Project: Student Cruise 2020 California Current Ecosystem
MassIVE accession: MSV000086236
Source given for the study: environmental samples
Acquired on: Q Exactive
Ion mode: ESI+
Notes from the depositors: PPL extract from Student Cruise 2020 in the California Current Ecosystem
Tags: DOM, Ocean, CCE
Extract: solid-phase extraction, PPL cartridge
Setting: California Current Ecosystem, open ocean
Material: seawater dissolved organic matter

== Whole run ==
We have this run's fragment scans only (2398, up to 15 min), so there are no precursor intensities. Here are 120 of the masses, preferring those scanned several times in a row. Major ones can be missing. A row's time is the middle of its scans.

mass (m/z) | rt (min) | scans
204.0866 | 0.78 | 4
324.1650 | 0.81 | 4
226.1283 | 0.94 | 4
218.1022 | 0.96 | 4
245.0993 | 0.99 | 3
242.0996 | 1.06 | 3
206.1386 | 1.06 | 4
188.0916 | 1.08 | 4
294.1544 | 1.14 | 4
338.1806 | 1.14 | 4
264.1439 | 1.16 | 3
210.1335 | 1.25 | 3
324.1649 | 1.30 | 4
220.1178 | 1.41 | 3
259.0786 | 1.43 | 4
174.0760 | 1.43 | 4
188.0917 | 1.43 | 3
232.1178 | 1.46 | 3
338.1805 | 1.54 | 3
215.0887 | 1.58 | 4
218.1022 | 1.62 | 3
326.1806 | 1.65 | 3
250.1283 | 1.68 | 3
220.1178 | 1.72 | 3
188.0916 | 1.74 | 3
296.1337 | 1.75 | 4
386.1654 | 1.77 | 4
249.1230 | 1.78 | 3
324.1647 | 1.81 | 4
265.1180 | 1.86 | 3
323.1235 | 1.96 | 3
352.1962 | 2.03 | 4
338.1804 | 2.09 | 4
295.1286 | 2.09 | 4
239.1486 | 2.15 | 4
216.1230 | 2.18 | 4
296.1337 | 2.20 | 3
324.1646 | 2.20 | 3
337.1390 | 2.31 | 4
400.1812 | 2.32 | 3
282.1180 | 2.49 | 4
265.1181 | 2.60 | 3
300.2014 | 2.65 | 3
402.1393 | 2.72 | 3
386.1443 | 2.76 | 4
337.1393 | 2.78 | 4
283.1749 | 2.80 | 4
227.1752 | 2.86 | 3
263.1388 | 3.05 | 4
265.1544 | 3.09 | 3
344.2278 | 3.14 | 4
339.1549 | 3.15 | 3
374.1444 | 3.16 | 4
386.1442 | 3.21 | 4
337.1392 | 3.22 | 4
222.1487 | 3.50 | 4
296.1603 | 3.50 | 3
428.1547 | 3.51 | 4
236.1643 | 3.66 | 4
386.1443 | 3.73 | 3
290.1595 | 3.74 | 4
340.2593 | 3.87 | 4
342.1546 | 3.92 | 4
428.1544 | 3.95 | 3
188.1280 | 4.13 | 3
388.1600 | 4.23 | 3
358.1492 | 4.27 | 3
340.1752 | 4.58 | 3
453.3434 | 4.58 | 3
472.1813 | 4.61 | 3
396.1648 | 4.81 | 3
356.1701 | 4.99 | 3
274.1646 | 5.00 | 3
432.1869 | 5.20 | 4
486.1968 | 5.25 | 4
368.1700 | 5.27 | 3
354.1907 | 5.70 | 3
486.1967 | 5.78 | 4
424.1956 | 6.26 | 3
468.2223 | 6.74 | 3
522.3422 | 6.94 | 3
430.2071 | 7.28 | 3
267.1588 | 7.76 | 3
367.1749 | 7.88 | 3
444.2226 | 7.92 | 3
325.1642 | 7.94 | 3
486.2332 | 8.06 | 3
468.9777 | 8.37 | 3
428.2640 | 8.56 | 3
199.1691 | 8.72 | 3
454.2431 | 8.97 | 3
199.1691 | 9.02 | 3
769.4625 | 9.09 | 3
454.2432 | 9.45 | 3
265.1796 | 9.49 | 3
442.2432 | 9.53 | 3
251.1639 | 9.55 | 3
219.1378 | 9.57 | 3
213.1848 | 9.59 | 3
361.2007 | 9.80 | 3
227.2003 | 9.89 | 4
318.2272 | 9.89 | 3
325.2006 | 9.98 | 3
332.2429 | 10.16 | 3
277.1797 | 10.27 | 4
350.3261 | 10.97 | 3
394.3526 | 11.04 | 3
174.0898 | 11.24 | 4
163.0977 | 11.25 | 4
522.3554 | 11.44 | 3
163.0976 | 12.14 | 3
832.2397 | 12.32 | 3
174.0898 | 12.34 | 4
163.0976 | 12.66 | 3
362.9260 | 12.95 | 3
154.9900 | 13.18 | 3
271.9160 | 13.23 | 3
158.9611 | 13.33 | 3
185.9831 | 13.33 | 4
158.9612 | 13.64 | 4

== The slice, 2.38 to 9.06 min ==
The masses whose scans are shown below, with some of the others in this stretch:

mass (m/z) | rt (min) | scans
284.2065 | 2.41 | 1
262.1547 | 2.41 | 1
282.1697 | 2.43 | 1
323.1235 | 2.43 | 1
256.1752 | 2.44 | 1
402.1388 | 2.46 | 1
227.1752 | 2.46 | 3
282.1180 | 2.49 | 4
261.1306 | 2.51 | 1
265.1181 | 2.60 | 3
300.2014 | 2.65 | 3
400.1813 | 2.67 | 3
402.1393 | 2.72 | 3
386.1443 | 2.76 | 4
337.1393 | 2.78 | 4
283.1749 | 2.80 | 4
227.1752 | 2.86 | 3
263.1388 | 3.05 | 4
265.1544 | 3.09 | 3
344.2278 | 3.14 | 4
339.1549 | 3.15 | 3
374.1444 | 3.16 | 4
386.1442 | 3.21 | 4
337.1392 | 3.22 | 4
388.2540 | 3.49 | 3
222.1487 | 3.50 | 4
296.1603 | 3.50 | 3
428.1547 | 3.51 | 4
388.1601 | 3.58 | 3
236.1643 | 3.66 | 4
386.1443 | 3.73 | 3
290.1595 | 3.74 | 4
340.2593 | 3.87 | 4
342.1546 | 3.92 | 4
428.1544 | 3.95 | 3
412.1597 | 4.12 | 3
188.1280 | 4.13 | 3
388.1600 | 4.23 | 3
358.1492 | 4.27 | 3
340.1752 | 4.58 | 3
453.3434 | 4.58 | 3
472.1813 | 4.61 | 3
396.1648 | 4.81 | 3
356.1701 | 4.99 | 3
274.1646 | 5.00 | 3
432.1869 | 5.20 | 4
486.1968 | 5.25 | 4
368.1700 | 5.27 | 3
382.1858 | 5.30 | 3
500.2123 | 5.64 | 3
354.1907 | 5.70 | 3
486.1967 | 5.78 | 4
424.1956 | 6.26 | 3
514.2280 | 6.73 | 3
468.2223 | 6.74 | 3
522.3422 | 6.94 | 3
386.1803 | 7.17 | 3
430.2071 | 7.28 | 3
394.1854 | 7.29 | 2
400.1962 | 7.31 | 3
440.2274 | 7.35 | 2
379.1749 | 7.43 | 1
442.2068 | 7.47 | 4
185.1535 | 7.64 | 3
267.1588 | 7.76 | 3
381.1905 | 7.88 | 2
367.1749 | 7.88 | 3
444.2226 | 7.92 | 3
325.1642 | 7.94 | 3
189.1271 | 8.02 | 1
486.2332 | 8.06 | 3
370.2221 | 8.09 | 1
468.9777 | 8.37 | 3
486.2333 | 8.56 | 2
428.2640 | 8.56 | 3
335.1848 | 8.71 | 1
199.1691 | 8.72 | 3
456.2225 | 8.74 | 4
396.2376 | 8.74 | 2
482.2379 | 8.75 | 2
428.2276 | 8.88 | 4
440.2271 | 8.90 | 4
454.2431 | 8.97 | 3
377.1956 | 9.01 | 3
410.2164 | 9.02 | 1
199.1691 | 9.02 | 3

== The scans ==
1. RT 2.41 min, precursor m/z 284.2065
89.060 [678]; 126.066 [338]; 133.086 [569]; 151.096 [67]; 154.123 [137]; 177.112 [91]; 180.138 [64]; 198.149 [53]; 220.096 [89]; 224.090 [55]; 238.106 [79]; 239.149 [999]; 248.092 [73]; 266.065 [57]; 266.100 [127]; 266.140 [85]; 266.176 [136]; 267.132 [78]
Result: Ion formula probably C12H30NO6+.
Assigned peaks:
- 89.060 C4H9O2+
- 133.086 C6H13O3+
- 151.096 C6H15O4+ loss of C6H15NO2
- 154.123 C9H16NO+
- 180.138 C11H18NO+
- 198.149 C11H20NO2+
- 239.149 C10H23O6+ loss of C2H7N

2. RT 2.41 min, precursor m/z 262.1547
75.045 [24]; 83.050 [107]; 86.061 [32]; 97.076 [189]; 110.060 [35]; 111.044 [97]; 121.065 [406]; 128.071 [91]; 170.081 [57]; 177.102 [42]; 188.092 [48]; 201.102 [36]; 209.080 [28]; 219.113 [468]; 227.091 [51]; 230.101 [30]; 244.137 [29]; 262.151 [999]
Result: By mass alone: 128.071 C6H10NO2+, 121.065 C8H9O+, 111.044 C6H7O2+, 110.060 C6H8NO+, 97.076 C5H9N2+, 86.061 C4H8NO+, 83.050 C5H7O+, 75.045 C3H7O2+. No confident formula. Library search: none.

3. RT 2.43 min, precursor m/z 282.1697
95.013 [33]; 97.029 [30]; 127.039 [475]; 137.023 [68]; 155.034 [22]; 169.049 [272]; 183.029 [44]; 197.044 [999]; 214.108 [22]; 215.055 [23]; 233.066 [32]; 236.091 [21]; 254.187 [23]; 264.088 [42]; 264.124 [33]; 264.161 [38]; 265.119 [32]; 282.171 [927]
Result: The ion is C15H24NO4+.

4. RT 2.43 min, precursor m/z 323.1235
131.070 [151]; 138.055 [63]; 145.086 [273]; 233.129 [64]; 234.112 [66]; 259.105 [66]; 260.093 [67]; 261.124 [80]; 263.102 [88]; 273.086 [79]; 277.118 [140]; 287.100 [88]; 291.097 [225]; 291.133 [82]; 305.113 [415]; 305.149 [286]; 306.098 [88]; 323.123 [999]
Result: The ion is C15H19N2O6+.

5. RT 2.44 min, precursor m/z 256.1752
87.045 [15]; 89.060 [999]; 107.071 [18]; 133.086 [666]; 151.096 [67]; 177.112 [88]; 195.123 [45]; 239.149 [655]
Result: C10H22O6, seen as [M+NH4]+; assigned to pentaethylene glycol, OCCOCCOCCOCCOCCO.
Assigned peaks:
- 89.060 C4H9O2+ (*CCOCCO)
- 133.086 C6H13O3+ (*CCOCCOCCO)
- 151.096 C6H15O4+ (*OCCOCCOCCO)
- 177.112 C8H17O4+ (*CCOCCOCCOCCO)
- 195.123 C8H19O5+ (*OCCOCCOCCOCCO)
- 239.149 C10H23O6+ loss of NH3
Candidates for C10H22O6 [M+NH4]+, with the chance of each:
- pentaethylene glycol, OCCOCCOCCOCCOCCO: 91%
- none of these: 9%

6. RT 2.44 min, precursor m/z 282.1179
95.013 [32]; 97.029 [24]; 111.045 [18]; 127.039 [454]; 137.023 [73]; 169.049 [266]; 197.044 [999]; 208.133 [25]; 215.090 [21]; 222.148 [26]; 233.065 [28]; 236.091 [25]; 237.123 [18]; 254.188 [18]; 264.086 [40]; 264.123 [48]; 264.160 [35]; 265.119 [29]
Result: Likely formula C10H16O8 ([M+NH4]+, ion C10H20NO8+).
Assigned peaks:
- 127.039 C6H7O3+
- 137.023 C7H5O3+
- 169.049 C8H9O4+
- 197.044 C9H9O5+

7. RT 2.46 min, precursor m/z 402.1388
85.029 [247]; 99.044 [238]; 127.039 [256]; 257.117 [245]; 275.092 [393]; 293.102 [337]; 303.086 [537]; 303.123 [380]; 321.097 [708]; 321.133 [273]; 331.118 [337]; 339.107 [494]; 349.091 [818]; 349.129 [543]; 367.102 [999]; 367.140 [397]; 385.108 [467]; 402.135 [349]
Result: Likely formula C17H20O10 ([M+NH4]+, ion C17H24NO10+).

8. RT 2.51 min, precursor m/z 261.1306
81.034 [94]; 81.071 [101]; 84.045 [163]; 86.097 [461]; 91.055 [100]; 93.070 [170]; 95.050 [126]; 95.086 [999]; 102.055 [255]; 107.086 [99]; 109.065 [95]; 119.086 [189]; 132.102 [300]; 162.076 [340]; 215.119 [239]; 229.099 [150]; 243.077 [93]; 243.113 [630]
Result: Comes out with scan 5, and together they fit one molecule, C10H22O6, as [M+NH4]+ there and [M+Na]+ here. Going by this scan only: By mass alone: 132.102 C6H14NO2+, 119.086 C9H11+, 109.065 C7H9O+, 107.086 C8H11+, 95.086 C7H11+, 95.050 C6H7O+, 93.070 C7H9+, 91.055 C7H7+, 81.071 C6H9+, 81.034 C5H5O+. No confident formula. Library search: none.

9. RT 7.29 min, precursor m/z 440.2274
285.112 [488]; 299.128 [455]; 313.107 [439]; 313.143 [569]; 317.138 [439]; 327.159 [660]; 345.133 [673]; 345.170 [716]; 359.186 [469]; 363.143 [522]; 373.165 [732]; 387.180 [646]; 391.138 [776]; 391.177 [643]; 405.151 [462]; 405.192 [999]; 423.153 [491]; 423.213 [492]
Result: Likely formula C22H30O8 ([M+NH4]+, ion C22H34NO8+).
Assigned peaks:
- 313.143 C19H21O4+
- 327.159 C20H23O4+
- 345.133 C19H21O6+
- 345.170 C20H25O5+
- 359.186 C21H27O5+
- 373.165 C21H25O6+
- 387.180 C22H27O6+ loss of 2 H2O + NH3
- 391.177 C21H27O7+
- 405.192 C22H29O7+ loss of H2O + NH3

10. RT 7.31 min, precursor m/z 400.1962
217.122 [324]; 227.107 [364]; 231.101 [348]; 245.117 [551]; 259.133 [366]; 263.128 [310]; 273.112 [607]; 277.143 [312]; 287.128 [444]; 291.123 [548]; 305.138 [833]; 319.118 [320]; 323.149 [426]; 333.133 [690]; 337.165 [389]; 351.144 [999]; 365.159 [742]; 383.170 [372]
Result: Likely formula C19H26O8 ([M+NH4]+, ion C19H30NO8+).
Assigned peaks:
- 217.122 C14H17O2+ loss of C5H13NO6
- 259.133 C16H19O3+
- 263.128 C15H19O4+ loss of C4H11NO4
- 273.112 C16H17O4+
- 277.143 C16H21O4+ loss of C3H9NO4
- 287.128 C17H19O4+
- 291.123 C16H19O5+
- 305.138 C17H21O5+
- 319.118 C17H19O6+
- 323.149 C17H23O6+ loss of C2H7NO2
- 333.133 C18H21O6+
- 337.165 C18H25O6+ loss of CH5NO2
- 351.144 C18H23O7+
- 383.170 C19H27O8+ loss of NH3

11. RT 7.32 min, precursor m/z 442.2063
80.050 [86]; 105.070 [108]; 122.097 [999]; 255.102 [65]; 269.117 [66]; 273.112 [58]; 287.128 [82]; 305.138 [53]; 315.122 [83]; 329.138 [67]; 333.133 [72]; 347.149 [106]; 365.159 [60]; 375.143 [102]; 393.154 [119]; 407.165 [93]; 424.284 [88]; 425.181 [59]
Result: The ion is C21H32NO9+.
Assigned peaks:
- 105.070 C8H9+
- 333.133 C18H21O6+
- 365.159 C19H25O7+ loss of C2H7NO2
- 425.181 C21H29O9+ loss of NH3

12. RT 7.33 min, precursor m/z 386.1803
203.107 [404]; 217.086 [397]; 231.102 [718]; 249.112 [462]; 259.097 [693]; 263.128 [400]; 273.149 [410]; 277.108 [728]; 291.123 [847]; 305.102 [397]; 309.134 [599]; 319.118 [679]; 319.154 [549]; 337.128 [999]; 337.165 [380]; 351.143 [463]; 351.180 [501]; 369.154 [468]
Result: Likely formula C18H24O8 ([M+NH4]+, ion C18H28NO8+).
Assigned peaks:
- 203.107 C13H15O2+ loss of C5H13NO6
- 249.112 C14H17O4+ loss of C4H11NO4
- 259.097 C15H15O4+
- 263.128 C15H19O4+ loss of C3H9NO4
- 273.149 C17H21O3+
- 277.108 C15H17O5+
- 291.123 C16H19O5+
- 305.102 C16H17O6+
- 309.134 C16H21O6+ loss of C2H7NO2
- 319.118 C17H19O6+
- 337.128 C17H21O7+
- 369.154 C18H25O8+ loss of NH3

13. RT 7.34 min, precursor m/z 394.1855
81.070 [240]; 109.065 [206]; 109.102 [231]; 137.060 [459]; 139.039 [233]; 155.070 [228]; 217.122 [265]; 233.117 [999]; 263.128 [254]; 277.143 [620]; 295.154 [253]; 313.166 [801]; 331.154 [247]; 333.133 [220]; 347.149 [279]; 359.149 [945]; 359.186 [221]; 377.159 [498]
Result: Likely formula C20H24O7 ([M+NH4]+, ion C20H28NO7+).
Assigned peaks:
- 81.070 C6H9+
- 109.065 C7H9O+
- 109.102 C8H13+
- 137.060 C8H9O2+
- 139.039 C7H7O3+
- 155.070 C8H11O3+
- 217.122 C14H17O2+ loss of C6H11NO5
- 233.117 C14H17O3+ loss of C6H11NO4
- 263.128 C15H19O4+ loss of C5H9NO3
- 277.143 C16H21O4+ loss of C4H7NO3
- 295.154 C16H23O5+ loss of C4H5NO2
- 313.166 C16H25O6+ loss of C4H3NO
- 331.154 C19H23O5+ loss of CH5NO2
- 333.133 C18H21O6+ loss of C2H7NO
- 359.149 C20H23O6+ loss of H2O + NH3

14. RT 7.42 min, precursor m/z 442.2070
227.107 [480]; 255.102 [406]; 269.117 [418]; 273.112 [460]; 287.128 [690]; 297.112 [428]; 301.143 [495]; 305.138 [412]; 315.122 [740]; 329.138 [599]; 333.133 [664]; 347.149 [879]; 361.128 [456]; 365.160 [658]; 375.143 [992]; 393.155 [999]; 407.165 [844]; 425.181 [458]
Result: Likely formula C21H28O9 ([M+NH4]+, ion C21H32NO9+).
Assigned peaks:
- 227.107 C15H15O2+
- 297.112 C18H17O4+
- 301.143 C18H21O4+
- 305.138 C17H21O5+ loss of C4H11NO4
- 329.138 C19H21O5+
- 347.149 C19H23O6+
- 365.160 C19H25O7+ loss of C2H7NO2
- 393.155 C20H25O8+
- 425.181 C21H29O9+ loss of NH3

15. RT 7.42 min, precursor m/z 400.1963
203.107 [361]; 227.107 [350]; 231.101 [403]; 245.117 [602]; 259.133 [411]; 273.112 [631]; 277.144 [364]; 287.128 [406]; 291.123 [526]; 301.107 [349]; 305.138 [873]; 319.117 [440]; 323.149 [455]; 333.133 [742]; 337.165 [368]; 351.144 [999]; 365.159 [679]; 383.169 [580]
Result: Likely formula C19H26O8 ([M+NH4]+, ion C19H30NO8+).
Assigned peaks:
- 203.107 C13H15O2+ loss of C6H15NO6
- 259.133 C16H19O3+
- 273.112 C16H17O4+
- 277.144 C16H21O4+ loss of C3H9NO4
- 287.128 C17H19O4+
- 291.123 C16H19O5+
- 301.107 C17H17O5+
- 323.149 C17H23O6+ loss of C2H7NO2
- 337.165 C18H25O6+ loss of CH5NO2
- 351.144 C18H23O7+

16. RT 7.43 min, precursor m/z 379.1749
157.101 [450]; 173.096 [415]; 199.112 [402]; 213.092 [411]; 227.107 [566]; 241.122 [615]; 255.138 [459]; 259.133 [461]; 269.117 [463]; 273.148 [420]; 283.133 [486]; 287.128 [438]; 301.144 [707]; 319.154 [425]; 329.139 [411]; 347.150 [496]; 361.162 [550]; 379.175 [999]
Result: The ion is C20H27O7+.
Assigned peaks:
- 157.101 C12H13+
- 173.096 C12H13O+
- 199.112 C14H15O+ loss of C6H12O6
- 213.092 C14H13O2+ loss of C6H14O5
- 227.107 C15H15O2+ loss of C5H12O5
- 241.122 C16H17O2+ loss of C4H10O5
- 255.138 C17H19O2+ loss of C3H8O5
- 259.133 C16H19O3+ loss of C4H8O4
- 269.117 C17H17O3+
- 273.148 C17H21O3+ loss of C3H6O4
- 283.133 C18H19O3+
- 287.128 C17H19O4+ loss of C3H8O3
- 301.144 C18H21O4+ loss of C2H6O3
- 319.154 C18H23O5+ loss of C2H4O2
- 329.139 C19H21O5+
- 347.150 C19H23O6+ loss of CH4O
- 379.175 precursor

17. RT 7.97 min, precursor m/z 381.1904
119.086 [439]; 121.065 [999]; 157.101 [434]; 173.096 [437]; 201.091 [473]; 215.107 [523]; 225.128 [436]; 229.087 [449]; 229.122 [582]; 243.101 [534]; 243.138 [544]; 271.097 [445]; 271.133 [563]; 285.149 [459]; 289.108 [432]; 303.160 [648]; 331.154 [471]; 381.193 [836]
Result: Likely formula C20H28O7 ([M+H]+, ion C20H29O7+).
Assigned peaks:
- 119.086 C9H11+
- 121.065 C8H9O+
- 157.101 C12H13+
- 173.096 C12H13O+
- 201.091 C13H13O2+ loss of C7H16O5
- 215.107 C14H15O2+ loss of C6H14O5
- 243.138 C16H19O2+ loss of C4H10O5
- 271.133 C17H19O3+
- 285.149 C18H21O3+
- 303.160 C18H23O4+ loss of C2H6O3
- 331.154 C19H23O5+
- 381.193 precursor

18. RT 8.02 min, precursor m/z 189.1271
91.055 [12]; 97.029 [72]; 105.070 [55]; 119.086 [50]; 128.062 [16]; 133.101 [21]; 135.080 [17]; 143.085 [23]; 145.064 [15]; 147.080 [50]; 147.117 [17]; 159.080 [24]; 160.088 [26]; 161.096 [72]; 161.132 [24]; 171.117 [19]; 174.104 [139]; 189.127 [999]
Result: The ion is C13H17O+.
Assigned peaks:
- 91.055 C7H7+ loss of C6H10O
- 105.070 C8H9+ loss of C5H8O
- 119.086 C9H11+ loss of C4H6O
- 128.062 C10H8+•
- 133.101 C10H13+ loss of C3H4O
- 135.080 C9H11O+ loss of C4H6
- 143.085 C11H11+ loss of C2H6O
- 145.064 C10H9O+ loss of C3H8
- 147.080 C10H11O+ loss of C3H6
- 147.117 C11H15+ loss of C2H2O
- 159.080 C11H11O+ loss of C2H6
- 160.088 C11H12O+•
- 161.096 C11H13O+ loss of C2H4
- 161.132 C12H17+ loss of CO
- 171.117 C13H15+ loss of H2O
- 174.104 C12H14O+•
- 189.127 precursor

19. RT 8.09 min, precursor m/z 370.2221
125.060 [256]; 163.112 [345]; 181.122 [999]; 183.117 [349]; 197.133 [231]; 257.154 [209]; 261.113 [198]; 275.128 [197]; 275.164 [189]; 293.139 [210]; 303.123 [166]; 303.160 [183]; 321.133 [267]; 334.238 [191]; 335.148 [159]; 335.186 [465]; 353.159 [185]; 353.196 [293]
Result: Likely formula C19H28O6 ([M+NH4]+, ion C19H32NO6+).
Assigned peaks:
- 125.060 C7H9O2+
- 163.112 C11H15O+
- 181.122 C11H17O2+ loss of C8H15NO4
- 183.117 C14H15+
- 197.133 C15H17+
- 257.154 C17H21O2+
- 275.128 C16H19O4+
- 275.164 C17H23O3+
- 293.139 C16H21O5+
- 303.160 C18H23O4+
- 335.186 C19H27O5+ loss of H2O + NH3
- 353.196 C19H29O6+ loss of NH3

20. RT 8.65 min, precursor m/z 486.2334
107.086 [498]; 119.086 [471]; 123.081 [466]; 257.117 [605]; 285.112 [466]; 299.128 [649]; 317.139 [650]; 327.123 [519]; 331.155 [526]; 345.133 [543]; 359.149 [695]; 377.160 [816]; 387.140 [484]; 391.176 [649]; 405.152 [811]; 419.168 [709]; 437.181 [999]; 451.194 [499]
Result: Likely formula C23H32O10 ([M+NH4]+, ion C23H36NO10+).
Assigned peaks:
- 107.086 C8H11+
- 119.086 C9H11+
- 123.081 C8H11O+
- 257.117 C16H17O3+
- 359.149 C20H23O6+
- 377.160 C20H25O7+
- 391.176 C21H27O7+
- 437.181 C22H29O9+

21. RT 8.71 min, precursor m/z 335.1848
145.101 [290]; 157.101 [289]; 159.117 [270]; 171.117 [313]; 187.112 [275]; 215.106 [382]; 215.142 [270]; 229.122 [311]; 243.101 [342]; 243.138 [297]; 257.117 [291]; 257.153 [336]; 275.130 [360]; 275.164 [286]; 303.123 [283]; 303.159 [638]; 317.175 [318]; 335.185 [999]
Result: The ion is C19H27O5+.
Assigned peaks:
- 145.101 C11H13+ loss of C8H14O5
- 157.101 C12H13+ loss of C7H14O5
- 159.117 C12H15+ loss of C7H12O5
- 171.117 C13H15+ loss of C6H12O5
- 187.112 C13H15O+ loss of C6H12O4
- 229.122 C15H17O2+ loss of C4H10O3
- 243.138 C16H19O2+ loss of C3H8O3
- 257.117 C16H17O3+
- 275.164 C17H23O3+ loss of C2H4O2
- 303.159 C18H23O4+ loss of CH4O
- 335.185 precursor

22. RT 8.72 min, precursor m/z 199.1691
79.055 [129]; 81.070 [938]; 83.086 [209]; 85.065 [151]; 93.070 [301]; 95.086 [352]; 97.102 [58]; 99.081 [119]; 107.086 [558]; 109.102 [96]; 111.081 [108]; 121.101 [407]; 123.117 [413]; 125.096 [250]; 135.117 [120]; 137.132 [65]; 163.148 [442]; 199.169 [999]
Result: The ion is C12H23O2+.
Assigned peaks:
- 79.055 C6H7+
- 81.070 C6H9+ loss of C6H14O2
- 83.086 C6H11+ loss of C6H12O2
- 85.065 C5H9O+ loss of C7H14O
- 93.070 C7H9+
- 95.086 C7H11+ loss of C5H12O2
- 97.102 C7H13+ loss of C5H10O2
- 99.081 C6H11O+ loss of C6H12O
- 107.086 C8H11+
- 109.102 C8H13+ loss of C4H10O2
- 111.081 C7H11O+ loss of C5H12O
- 121.101 C9H13+
- 123.117 C9H15+ loss of C3H8O2
- 125.096 C8H13O+ loss of C4H10O
- 135.117 C10H15+
- 137.132 C10H17+ loss of C2H6O2
- 163.148 C12H19+ loss of 2 H2O
- 199.169 precursor

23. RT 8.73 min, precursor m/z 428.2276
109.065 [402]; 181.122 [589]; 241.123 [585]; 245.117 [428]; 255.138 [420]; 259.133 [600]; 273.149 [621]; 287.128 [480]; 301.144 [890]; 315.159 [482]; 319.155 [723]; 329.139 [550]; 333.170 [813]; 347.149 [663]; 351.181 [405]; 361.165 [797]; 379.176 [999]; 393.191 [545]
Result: Likely formula C21H30O8 ([M+NH4]+, ion C21H34NO8+).
Assigned peaks:
- 109.065 C7H9O+
- 181.122 C11H17O2+
- 301.144 C18H21O4+
- 315.159 C19H23O4+
- 319.155 C18H23O5+
- 329.139 C19H21O5+
- 333.170 C19H25O5+
- 347.149 C19H23O6+
- 351.181 C19H27O6+ loss of C2H7NO2
- 361.165 C20H25O6+
- 379.176 C20H27O7+
- 393.191 C21H29O7+ loss of H2O + NH3

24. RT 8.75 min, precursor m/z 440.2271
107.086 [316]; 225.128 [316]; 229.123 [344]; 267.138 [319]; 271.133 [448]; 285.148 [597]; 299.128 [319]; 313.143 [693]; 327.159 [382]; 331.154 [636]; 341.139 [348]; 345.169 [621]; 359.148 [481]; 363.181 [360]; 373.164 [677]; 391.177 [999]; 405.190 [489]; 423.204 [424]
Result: Likely formula C22H30O8 ([M+NH4]+, ion C22H34NO8+).
Assigned peaks:
- 107.086 C8H11+
- 225.128 C16H17O+
- 229.123 C15H17O2+
- 313.143 C19H21O4+
- 331.154 C19H23O5+
- 341.139 C20H21O5+
- 363.181 C20H27O6+ loss of C2H7NO2
- 391.177 C21H27O7+
- 423.204 C22H31O8+ loss of NH3

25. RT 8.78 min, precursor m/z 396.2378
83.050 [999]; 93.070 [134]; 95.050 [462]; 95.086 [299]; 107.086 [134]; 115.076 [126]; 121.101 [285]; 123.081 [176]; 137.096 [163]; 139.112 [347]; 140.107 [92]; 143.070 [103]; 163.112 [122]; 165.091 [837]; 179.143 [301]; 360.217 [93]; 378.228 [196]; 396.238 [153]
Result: The ion is C21H34NO6+.
Assigned peaks:
- 83.050 C5H7O+
- 93.070 C7H9+
- 95.050 C6H7O+
- 95.086 C7H11+
- 107.086 C8H11+
- 115.076 C6H11O2+
- 121.101 C9H13+
- 123.081 C8H11O+
- 137.096 C9H13O+
- 139.112 C9H15O+
- 140.107 C8H14NO+
- 143.070 C7H11O3+
- 163.112 C11H15O+
- 165.091 C10H13O2+
- 179.143 C12H19O+
- 360.217 C21H30NO4+ loss of 2 H2O
- 378.228 C21H32NO5+ loss of H2O
- 396.238 precursor

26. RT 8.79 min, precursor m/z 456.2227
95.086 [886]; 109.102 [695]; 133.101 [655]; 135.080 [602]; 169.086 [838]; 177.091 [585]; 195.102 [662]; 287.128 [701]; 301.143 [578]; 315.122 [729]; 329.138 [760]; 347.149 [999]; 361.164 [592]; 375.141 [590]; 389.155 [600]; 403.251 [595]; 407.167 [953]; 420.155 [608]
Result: The ion is C22H34NO9+.
Assigned peaks:
- 95.086 C7H11+
- 109.102 C8H13+
- 133.101 C10H13+
- 135.080 C9H11O+
- 169.086 C9H13O3+
- 177.091 C11H13O2+
- 195.102 C11H15O3+
- 347.149 C19H23O6+

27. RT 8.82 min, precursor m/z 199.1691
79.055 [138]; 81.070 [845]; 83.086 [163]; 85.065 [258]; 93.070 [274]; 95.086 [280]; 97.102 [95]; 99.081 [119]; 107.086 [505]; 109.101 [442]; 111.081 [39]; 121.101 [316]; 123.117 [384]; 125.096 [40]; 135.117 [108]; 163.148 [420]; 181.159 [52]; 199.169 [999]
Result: The ion is C12H23O2+.
Assigned peaks:
- 79.055 C6H7+
- 81.070 C6H9+ loss of C6H14O2
- 83.086 C6H11+ loss of C6H12O2
- 85.065 C5H9O+ loss of C7H14O
- 93.070 C7H9+
- 95.086 C7H11+ loss of C5H12O2
- 97.102 C7H13+ loss of C5H10O2
- 99.081 C6H11O+ loss of C6H12O
- 107.086 C8H11+
- 109.101 C8H13+ loss of C4H10O2
- 111.081 C7H11O+ loss of C5H12O
- 121.101 C9H13+
- 123.117 C9H15+ loss of C3H8O2
- 125.096 C8H13O+ loss of C4H10O
- 135.117 C10H15+
- 163.148 C12H19+ loss of 2 H2O
- 181.159 C12H21O+ loss of H2O
- 199.169 precursor

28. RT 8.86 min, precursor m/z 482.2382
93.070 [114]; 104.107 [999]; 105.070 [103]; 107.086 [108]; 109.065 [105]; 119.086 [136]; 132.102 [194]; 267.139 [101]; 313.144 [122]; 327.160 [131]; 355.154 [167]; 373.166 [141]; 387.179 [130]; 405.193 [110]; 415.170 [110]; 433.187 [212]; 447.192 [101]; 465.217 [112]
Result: The ion is C24H36NO9+.
Assigned peaks:
- 93.070 C7H9+
- 105.070 C8H9+
- 107.086 C8H11+
- 109.065 C7H9O+
- 119.086 C9H11+
- 355.154 C21H23O5+
- 373.166 C21H25O6+
- 433.187 C23H29O8+

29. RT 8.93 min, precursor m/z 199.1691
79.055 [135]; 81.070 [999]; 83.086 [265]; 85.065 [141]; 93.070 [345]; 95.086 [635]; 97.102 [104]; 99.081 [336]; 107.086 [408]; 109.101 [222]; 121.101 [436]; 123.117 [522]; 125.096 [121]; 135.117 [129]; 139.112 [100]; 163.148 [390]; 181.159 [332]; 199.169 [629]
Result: The ion is C12H23O2+.
Assigned peaks:
- 79.055 C6H7+
- 81.070 C6H9+ loss of C6H14O2
- 83.086 C6H11+ loss of C6H12O2
- 85.065 C5H9O+ loss of C7H14O
- 93.070 C7H9+
- 95.086 C7H11+ loss of C5H12O2
- 97.102 C7H13+ loss of C5H10O2
- 99.081 C6H11O+ loss of C6H12O
- 107.086 C8H11+
- 109.101 C8H13+ loss of C4H10O2
- 121.101 C9H13+
- 123.117 C9H15+ loss of C3H8O2
- 125.096 C8H13O+ loss of C4H10O
- 135.117 C10H15+
- 139.112 C9H15O+ loss of C3H8O
- 163.148 C12H19+ loss of 2 H2O
- 181.159 C12H21O+ loss of H2O
- 199.169 precursor

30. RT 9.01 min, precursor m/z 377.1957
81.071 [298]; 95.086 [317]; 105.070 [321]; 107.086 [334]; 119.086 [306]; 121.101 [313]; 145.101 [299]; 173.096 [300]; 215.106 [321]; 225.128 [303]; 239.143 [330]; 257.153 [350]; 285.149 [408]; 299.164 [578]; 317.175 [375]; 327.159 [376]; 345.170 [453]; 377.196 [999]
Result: The ion is C21H29O6+.
Assigned peaks:
- 81.071 C6H9+
- 95.086 C7H11+
- 105.070 C8H9+
- 107.086 C8H11+
- 119.086 C9H11+
- 121.101 C9H13+
- 145.101 C11H13+
- 173.096 C12H13O+
- 215.106 C14H15O2+ loss of C7H14O4
- 225.128 C16H17O+ loss of C5H12O5
- 239.143 C17H19O+ loss of C4H10O5
- 285.149 C18H21O3+ loss of C3H8O3
- 299.164 C19H23O3+ loss of C2H6O3
- 317.175 C19H25O4+ loss of C2H4O2
- 327.159 C20H23O4+
- 345.170 C20H25O5+ loss of CH4O
- 377.196 precursor

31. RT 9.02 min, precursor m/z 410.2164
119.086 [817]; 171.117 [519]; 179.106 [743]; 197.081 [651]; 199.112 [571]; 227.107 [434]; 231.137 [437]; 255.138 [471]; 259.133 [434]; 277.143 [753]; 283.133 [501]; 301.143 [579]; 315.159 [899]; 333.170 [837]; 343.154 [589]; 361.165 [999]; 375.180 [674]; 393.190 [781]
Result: Likely formula C21H28O7 ([M+NH4]+, ion C21H32NO7+).
Assigned peaks:
- 119.086 C9H11+
- 171.117 C13H15+
- 179.106 C11H15O2+
- 197.081 C10H13O4+
- 199.112 C14H15O+
- 259.133 C16H19O3+ loss of C5H13NO4
- 283.133 C18H19O3+
- 301.143 C18H21O4+
- 315.159 C19H23O4+
- 333.170 C19H25O5+ loss of C2H7NO2
- 361.165 C20H25O6+

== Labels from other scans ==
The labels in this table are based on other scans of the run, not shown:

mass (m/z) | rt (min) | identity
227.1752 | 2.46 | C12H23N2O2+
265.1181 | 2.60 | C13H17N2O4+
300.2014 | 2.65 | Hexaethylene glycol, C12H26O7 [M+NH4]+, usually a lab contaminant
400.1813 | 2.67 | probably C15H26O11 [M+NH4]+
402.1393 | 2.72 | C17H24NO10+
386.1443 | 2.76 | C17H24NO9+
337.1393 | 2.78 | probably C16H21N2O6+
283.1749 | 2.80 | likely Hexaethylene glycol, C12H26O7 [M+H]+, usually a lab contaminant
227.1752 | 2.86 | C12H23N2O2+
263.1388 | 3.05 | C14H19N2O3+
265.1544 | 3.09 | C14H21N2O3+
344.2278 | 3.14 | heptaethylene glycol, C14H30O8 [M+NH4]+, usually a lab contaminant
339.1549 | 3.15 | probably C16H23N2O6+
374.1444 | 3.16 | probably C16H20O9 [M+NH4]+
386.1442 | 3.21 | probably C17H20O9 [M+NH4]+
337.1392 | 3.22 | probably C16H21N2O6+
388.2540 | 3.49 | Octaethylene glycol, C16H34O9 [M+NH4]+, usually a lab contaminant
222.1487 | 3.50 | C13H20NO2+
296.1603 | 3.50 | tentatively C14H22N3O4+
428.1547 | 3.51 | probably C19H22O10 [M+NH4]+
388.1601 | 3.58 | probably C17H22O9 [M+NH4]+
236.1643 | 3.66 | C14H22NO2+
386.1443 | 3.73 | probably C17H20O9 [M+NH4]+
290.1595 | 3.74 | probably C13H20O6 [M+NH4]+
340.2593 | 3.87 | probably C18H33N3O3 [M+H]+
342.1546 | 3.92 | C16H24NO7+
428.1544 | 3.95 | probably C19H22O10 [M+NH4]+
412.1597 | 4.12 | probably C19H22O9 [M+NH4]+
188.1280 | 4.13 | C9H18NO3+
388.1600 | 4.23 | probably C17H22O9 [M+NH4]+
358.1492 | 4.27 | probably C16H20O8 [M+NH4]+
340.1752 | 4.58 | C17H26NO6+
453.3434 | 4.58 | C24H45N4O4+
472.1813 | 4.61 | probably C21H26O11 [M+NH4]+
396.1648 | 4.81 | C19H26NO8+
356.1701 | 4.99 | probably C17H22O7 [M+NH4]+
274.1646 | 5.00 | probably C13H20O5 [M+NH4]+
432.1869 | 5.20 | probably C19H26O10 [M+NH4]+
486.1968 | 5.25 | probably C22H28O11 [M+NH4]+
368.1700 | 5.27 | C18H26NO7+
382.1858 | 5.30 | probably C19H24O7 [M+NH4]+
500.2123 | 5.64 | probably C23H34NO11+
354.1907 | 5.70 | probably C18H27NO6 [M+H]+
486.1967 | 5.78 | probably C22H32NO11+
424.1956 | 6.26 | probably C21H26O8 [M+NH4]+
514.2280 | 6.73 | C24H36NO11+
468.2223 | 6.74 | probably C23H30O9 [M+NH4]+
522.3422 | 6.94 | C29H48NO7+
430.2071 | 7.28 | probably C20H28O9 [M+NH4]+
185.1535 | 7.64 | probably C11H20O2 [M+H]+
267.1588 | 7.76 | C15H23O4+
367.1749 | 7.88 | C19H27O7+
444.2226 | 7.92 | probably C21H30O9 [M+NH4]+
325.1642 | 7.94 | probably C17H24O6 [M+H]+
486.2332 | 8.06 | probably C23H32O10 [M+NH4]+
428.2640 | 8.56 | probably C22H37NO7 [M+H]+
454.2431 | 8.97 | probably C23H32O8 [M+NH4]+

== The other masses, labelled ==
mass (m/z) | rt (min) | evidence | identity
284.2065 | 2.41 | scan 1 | tentatively C12H30NO6+
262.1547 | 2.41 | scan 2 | no label
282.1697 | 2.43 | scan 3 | probably C15H24NO4+
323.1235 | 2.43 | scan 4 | probably C15H19N2O6+
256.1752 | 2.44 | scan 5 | pentaethylene glycol, C10H22O6 [M+NH4]+, usually a lab contaminant
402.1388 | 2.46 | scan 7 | probably C17H20O10 [M+NH4]+
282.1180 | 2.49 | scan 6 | probably C10H16O8 [M+NH4]+
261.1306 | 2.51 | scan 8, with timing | probably [M+Na]+ of the molecule that gives 256.1752 (pentaethylene glycol), usually a lab contaminant
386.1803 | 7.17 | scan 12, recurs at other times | probably C18H24O8 [M+NH4]+ (perhaps background, or a peak's tail)
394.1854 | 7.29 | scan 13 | probably C20H24O7 [M+NH4]+
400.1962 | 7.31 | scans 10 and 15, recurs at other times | probably C19H26O8 [M+NH4]+ (perhaps background, or a peak's tail)
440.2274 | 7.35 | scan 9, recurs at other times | probably C22H30O8 [M+NH4]+ (perhaps background, or a peak's tail)
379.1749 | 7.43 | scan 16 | C20H27O7+
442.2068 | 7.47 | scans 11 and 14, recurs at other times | probably C21H28O9 [M+NH4]+ (perhaps background, or a peak's tail)
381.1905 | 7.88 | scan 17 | probably C20H28O7 [M+H]+
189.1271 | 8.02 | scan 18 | C13H17O+
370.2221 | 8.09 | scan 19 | probably C19H28O6 [M+NH4]+
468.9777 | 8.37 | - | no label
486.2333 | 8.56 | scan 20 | probably C23H32O10 [M+NH4]+
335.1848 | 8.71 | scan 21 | C19H27O5+
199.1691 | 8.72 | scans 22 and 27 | C12H23O2+
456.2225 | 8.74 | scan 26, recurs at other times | C22H34NO9+ (perhaps background, or a peak's tail)
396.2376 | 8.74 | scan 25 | C21H34NO6+
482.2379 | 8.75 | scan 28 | C24H36NO9+
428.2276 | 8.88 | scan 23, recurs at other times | probably C21H30O8 [M+NH4]+ (perhaps background, or a peak's tail)
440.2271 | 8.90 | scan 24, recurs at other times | probably C22H30O8 [M+NH4]+ (perhaps background, or a peak's tail)
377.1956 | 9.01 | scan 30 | C21H29O6+
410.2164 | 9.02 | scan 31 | probably C21H28O7 [M+NH4]+
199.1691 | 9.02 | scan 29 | C12H23O2+

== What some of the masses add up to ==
- At 2.44 min, 2 masses probably come from one molecule, pentaethylene glycol (C10H22O6), usually a lab contaminant: 256.1752 [M+NH4]+ and 261.1306 [M+Na]+.